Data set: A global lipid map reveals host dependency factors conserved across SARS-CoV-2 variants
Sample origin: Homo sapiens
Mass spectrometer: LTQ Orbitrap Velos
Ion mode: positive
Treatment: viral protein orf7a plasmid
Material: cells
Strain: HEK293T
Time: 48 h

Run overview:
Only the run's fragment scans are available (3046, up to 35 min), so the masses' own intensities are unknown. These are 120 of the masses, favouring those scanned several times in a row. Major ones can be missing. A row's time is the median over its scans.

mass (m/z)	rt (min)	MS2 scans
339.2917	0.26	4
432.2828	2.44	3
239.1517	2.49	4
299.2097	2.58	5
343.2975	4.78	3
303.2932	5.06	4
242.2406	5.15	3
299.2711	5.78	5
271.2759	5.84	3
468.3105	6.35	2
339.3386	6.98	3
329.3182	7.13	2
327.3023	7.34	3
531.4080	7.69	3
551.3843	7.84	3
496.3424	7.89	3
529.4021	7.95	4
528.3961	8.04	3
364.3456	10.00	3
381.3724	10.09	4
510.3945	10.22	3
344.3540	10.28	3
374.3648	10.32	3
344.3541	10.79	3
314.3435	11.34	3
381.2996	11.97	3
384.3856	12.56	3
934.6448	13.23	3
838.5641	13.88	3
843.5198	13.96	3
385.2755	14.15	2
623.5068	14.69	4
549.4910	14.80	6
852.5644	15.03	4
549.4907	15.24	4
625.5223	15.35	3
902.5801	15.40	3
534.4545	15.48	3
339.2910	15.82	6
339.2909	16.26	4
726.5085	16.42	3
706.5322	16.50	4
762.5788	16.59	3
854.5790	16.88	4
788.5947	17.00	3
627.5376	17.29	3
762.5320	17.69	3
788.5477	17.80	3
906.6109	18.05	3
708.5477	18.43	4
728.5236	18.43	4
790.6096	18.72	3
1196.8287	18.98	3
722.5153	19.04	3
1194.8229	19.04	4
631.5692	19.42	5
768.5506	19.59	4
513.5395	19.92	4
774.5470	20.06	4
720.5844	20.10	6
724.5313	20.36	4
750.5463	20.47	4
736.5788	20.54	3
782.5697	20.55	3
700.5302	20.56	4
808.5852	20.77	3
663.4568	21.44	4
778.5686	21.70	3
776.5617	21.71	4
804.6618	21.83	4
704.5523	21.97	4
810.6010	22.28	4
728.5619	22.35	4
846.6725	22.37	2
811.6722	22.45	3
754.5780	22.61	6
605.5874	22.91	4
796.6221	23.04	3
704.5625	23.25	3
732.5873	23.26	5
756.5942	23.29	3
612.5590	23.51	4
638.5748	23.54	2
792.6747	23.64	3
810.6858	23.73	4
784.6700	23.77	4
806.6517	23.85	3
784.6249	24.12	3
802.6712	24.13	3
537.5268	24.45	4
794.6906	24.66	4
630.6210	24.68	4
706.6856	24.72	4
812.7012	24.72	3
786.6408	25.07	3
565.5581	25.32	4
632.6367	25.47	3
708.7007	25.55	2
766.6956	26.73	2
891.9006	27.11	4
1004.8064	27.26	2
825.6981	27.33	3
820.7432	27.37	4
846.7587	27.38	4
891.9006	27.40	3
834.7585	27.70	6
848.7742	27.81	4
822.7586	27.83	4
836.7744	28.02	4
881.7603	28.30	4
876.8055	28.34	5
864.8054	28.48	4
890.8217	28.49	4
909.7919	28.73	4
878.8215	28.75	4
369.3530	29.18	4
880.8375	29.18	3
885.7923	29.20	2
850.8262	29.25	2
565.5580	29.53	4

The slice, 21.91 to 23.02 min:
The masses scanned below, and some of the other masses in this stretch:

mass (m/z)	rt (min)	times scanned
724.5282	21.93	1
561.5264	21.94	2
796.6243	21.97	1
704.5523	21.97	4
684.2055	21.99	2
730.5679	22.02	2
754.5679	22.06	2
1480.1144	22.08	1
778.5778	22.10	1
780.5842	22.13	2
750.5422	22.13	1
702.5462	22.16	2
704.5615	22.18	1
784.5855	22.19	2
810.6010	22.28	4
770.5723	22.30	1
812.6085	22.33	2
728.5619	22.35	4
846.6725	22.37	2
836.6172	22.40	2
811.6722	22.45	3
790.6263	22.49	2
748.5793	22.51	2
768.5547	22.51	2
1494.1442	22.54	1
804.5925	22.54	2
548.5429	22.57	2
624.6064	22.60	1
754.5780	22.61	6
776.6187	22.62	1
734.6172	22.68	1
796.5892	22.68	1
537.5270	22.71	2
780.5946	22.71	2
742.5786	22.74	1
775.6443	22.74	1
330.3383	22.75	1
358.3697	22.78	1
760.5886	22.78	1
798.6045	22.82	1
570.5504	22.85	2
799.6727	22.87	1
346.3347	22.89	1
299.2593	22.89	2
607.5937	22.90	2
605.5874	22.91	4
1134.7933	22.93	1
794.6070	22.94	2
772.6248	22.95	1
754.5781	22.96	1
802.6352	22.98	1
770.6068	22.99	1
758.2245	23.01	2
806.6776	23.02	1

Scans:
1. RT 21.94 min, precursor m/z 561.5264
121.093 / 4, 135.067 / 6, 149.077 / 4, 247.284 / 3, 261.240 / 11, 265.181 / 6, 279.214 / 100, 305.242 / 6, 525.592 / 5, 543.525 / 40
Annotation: Ion formula probably C37H69O3+. This scan alone may not settle the call. Much of the strong signal is not assigned to this ion.

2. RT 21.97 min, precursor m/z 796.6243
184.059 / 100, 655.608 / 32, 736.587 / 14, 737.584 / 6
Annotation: Ion formula probably C46H87NO7P+. This scan alone may not settle the call.

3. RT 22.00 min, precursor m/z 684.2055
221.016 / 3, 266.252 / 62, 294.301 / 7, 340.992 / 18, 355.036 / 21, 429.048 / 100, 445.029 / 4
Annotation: Reads as siloxane background ion. This scan alone may not settle the call.

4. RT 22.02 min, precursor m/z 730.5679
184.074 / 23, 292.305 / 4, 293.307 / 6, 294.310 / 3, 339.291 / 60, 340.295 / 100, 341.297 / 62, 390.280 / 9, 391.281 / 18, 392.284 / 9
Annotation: Ion formula probably C41H79NO7P+. What was isolated is the M+2 isotope of that ion.

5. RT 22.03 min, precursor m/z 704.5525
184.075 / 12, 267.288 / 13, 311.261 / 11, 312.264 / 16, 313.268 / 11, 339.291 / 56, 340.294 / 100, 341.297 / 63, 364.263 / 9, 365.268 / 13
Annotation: Ion formula probably C39H77NO7P+. What was isolated is the M+2 isotope of that ion.

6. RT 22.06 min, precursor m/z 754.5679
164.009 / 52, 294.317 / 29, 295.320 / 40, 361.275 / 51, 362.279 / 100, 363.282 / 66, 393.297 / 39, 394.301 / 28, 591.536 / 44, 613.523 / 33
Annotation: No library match. No confident formula.

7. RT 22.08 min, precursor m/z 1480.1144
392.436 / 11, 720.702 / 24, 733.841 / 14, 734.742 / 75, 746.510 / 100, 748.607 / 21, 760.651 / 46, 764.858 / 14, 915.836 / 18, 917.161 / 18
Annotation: Ion formula probably C84H157N2O14P2+. This ion alone may not settle the call. Much of the strong signal is not assigned to this ion.

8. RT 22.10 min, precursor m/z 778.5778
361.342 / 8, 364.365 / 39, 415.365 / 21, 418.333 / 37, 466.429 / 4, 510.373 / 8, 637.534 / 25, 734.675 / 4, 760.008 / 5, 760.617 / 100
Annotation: Ion formula probably C45H81NO7P+. Much of the strong signal is not assigned to this ion.

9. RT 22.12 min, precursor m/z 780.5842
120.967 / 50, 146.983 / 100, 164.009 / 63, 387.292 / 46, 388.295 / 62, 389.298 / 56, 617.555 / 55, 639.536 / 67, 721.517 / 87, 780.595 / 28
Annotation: Ion formula probably C45H81NO7P+. What was isolated is the M+2 isotope of that ion.

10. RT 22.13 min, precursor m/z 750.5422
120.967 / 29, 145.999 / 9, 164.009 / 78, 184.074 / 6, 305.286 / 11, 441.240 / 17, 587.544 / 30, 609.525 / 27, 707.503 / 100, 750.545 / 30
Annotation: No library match. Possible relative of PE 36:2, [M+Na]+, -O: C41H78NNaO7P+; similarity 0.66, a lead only. No confident formula.

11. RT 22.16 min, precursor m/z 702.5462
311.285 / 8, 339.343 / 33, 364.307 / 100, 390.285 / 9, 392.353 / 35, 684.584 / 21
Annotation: Ion formula C39H77NO7P+; adduct and structure open. This scan alone may not settle the call.

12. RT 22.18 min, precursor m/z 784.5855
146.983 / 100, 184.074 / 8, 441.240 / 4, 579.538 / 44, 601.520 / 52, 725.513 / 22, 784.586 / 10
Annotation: Ion formula probably C42H84NNaO8P+. Likely class: Glycerophospholipids.
Peaks:
784.586 C42H84NNaO8P+ (precursor)
725.513 C39H75NaO8P+ (C3H9N lost)
601.520 C37H70NaO4+
441.240 C21H39NaO6P+
146.983 C2H5NaO4P+

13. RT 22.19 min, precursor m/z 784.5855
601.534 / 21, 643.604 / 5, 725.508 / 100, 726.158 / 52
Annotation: Ion formula probably C42H84NNaO8P+. This scan alone may not settle the call.

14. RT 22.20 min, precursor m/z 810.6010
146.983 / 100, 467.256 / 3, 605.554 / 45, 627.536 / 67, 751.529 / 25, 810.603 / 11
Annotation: Ion formula C44H86NNaO8P+; adduct and structure open. This scan alone may not settle the call.
Peaks:
810.603 C44H86NNaO8P+ (precursor)
751.529 C41H77NaO8P+ (C3H9N lost)
605.554 C39H73O4+
146.983 C2H5NaO4P+

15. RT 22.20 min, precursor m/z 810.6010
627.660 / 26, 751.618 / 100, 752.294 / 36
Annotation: Ion formula probably C44H86NNaO8P+. This scan alone may not settle the call. Much of the strong signal is not assigned to this ion.

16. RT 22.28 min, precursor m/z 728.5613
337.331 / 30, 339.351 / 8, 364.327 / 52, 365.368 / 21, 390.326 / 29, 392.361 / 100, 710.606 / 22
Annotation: Ion formula probably C41H79NO7P+. This scan alone may not settle the call.

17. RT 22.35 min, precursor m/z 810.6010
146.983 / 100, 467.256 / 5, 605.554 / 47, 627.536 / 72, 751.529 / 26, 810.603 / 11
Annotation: Ion formula probably C44H86NNaO8P+. This scan alone may not settle the call.
Peaks:
810.603 C44H86NNaO8P+ (precursor)
751.529 C41H77NaO8P+ (C3H9N lost)
605.554 C39H73O4+
467.256 C23H41NaO6P+
146.983 C2H5NaO4P+

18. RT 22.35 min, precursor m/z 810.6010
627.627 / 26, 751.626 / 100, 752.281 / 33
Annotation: Ion formula probably C44H86NNaO8P+. This scan alone may not settle the call.

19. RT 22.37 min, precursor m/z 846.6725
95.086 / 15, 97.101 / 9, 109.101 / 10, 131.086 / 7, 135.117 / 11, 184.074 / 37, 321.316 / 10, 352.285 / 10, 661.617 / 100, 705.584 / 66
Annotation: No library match. No confident formula. By mass alone: 109.101 C8H13+, 97.101 C7H13+, 95.086 C7H11+.

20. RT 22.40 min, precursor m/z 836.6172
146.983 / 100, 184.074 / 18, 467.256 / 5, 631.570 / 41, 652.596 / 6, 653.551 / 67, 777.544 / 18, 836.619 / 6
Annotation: Likely formula C46H88NO8P ([M+Na]+, ion C46H88NNaO8P+). Likely class: Glycerophospholipids. This scan alone may not settle the call.
Peaks:
836.619 C46H88NNaO8P+ (precursor)
777.544 C43H79NaO8P+ (C3H9N lost)
467.256 C23H41NaO6P+
146.983 C2H5NaO4P+

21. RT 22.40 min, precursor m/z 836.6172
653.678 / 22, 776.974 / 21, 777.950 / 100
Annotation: Ion formula probably C46H88NNaO8P+. This scan alone may not settle the call. Much of the strong signal is not assigned to this ion.

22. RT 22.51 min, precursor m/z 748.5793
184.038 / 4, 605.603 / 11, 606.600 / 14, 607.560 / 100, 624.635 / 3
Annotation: Ion formula probably C41H81NO8P+. What was isolated is the M+2 isotope of that ion.

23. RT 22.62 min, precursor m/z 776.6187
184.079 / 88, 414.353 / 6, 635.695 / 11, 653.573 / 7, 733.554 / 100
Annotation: Ion formula probably C43H87NO8P+.

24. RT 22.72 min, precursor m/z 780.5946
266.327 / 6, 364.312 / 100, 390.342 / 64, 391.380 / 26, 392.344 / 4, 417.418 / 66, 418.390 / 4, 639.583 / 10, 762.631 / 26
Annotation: Ion formula probably C45H83NO7P+. Likely class: Glycerophospholipids.

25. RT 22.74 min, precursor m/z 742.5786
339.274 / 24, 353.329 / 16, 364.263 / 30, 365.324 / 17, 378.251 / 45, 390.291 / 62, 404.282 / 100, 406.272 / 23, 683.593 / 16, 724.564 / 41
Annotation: Ion formula probably C42H81NO7P+. Likely class: Glycerophospholipids. This scan alone may not settle the call.
Peaks:
404.282 C24H38NO4+
364.263 C18H39NO4P+

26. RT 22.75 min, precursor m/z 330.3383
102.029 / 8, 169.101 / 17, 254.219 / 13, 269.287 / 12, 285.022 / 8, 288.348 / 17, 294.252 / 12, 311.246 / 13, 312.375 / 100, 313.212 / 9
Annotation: Ion formula probably C20H44NO2+. Much of the strong signal is not assigned to this ion.

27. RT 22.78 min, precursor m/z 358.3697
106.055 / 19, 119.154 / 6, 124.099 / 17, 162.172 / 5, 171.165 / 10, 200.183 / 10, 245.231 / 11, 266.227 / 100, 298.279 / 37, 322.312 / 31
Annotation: Ion formula probably C22H48NO2+.

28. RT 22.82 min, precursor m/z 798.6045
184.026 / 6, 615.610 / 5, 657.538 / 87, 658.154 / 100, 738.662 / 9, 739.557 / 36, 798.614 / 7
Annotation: Ion formula C45H85NO8P+; adduct and structure open. Likely class: Glycerophospholipids. This scan alone may not settle the call.
Peaks:
798.614 C45H85NO8P+ (precursor)
739.557 C42H78NO7P+•
657.538 C41H71NO5+•
615.610 C42H79O2+

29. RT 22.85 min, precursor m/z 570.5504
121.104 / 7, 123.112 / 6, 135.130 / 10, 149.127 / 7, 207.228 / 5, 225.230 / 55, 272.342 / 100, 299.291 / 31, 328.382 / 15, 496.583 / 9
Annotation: Ion formula probably C35H72NO4+. This scan alone may not settle the call. Much of the strong signal is not assigned to this ion.

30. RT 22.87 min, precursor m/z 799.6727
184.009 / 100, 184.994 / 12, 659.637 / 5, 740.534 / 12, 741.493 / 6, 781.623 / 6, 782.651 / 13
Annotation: Likely formula C46H91N2O6P ([M+H]+, ion C46H92N2O6P+). This scan alone may not settle the call.
Peaks:
659.637 C44H83O3+

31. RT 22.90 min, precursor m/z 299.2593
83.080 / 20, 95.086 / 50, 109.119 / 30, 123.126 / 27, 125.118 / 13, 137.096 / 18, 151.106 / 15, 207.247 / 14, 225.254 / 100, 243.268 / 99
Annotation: Ion formula probably C18H35O3+. Much of the strong signal is not assigned to this ion.

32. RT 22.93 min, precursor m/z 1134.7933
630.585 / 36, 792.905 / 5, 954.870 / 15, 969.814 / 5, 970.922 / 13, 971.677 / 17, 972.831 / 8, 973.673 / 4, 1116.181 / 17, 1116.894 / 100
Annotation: Ion formula probably C60H112NO18+. This scan alone may not settle the call.

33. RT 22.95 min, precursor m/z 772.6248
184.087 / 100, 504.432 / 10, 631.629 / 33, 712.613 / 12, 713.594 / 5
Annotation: Probably PC O-36:2, C44H86NO7P, as [M+H]+. This scan alone may not settle the call.

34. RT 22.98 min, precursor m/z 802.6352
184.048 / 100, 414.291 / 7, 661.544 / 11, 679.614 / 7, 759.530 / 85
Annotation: Ion formula probably C45H89NO8P+. This scan alone may not settle the call. Much of the strong signal is not assigned to this ion.

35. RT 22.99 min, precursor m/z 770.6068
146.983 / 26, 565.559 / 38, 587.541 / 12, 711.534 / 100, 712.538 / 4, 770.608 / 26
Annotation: Likely formula C42H86NO7P ([M+Na]+, ion C42H86NNaO7P+). Likely class: Glycerophospholipids.
Peaks:
770.608 C42H86NNaO7P+ (precursor)
711.534 C39H77NaO7P+ (C3H9N lost)
565.559 C37H73O3+
146.983 C2H5NaO4P+

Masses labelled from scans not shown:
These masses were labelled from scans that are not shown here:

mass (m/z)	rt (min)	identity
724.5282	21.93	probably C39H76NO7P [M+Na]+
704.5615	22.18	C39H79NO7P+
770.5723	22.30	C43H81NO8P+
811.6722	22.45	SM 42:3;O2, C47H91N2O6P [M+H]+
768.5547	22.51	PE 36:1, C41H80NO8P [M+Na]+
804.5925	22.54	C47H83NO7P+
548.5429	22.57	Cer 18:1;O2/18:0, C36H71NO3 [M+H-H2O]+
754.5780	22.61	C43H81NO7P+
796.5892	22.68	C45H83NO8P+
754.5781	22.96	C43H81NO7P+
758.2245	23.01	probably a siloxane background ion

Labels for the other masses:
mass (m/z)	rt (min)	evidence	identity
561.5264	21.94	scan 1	tentatively C37H69O3+ (the spectrum may be mixed)
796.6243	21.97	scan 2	tentatively C46H87NO7P+
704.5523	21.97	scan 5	perhaps an isotope peak of C39H77NO7P+
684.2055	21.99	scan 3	probably a siloxane background ion
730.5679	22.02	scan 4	perhaps an isotope peak of C41H79NO7P+
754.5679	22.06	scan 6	unassigned
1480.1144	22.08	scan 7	tentatively C84H157N2O14P2+ (the spectrum may be mixed)
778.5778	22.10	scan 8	tentatively C45H81NO7P+ (the spectrum may be mixed)
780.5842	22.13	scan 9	perhaps an isotope peak of C45H81NO7P+
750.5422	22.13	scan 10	unassigned
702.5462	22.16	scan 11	probably C39H77NO7P+
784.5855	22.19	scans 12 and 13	tentatively C42H84NNaO8P+
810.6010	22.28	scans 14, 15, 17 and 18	probably C44H86NNaO8P+
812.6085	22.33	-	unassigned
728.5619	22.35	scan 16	tentatively C41H79NO7P+
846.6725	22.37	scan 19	unassigned
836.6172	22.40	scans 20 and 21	probably C46H88NO8P [M+Na]+
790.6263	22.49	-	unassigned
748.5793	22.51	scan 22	perhaps an isotope peak of C41H81NO8P+
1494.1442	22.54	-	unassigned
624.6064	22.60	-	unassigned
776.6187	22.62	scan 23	tentatively C43H87NO8P+
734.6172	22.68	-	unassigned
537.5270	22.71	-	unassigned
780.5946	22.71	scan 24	tentatively C45H83NO7P+
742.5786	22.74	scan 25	tentatively C42H81NO7P+
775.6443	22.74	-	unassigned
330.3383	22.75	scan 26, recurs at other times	tentatively C20H44NO2+ (the spectrum may be mixed) (perhaps background, or a peak's tail)
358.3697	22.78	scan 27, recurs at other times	tentatively C22H48NO2+ (perhaps background, or a peak's tail)
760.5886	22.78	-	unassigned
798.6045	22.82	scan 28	probably C45H85NO8P+
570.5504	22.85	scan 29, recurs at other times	tentatively C35H72NO4+ (the spectrum may be mixed) (perhaps background, or a peak's tail)
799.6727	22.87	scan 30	probably C46H91N2O6P [M+H]+
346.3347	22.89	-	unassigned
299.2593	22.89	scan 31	tentatively C18H35O3+ (the spectrum may be mixed)
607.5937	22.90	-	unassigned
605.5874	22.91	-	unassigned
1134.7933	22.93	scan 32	tentatively C60H112NO18+
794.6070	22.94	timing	probably [M+Na]+ of the molecule that gives 772.6248 (likely PC O-36:2)
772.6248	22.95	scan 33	likely PC O-36:2, C44H86NO7P [M+H]+
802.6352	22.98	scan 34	tentatively C45H89NO8P+ (the spectrum may be mixed)
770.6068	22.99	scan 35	probably C42H86NO7P [M+Na]+
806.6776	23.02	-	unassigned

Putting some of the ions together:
- At 22.95 min, 2 masses probably come from one molecule, likely PC O-36:2 (C44H86NO7P): 772.6248 [M+H]+ and 794.6070 [M+Na]+.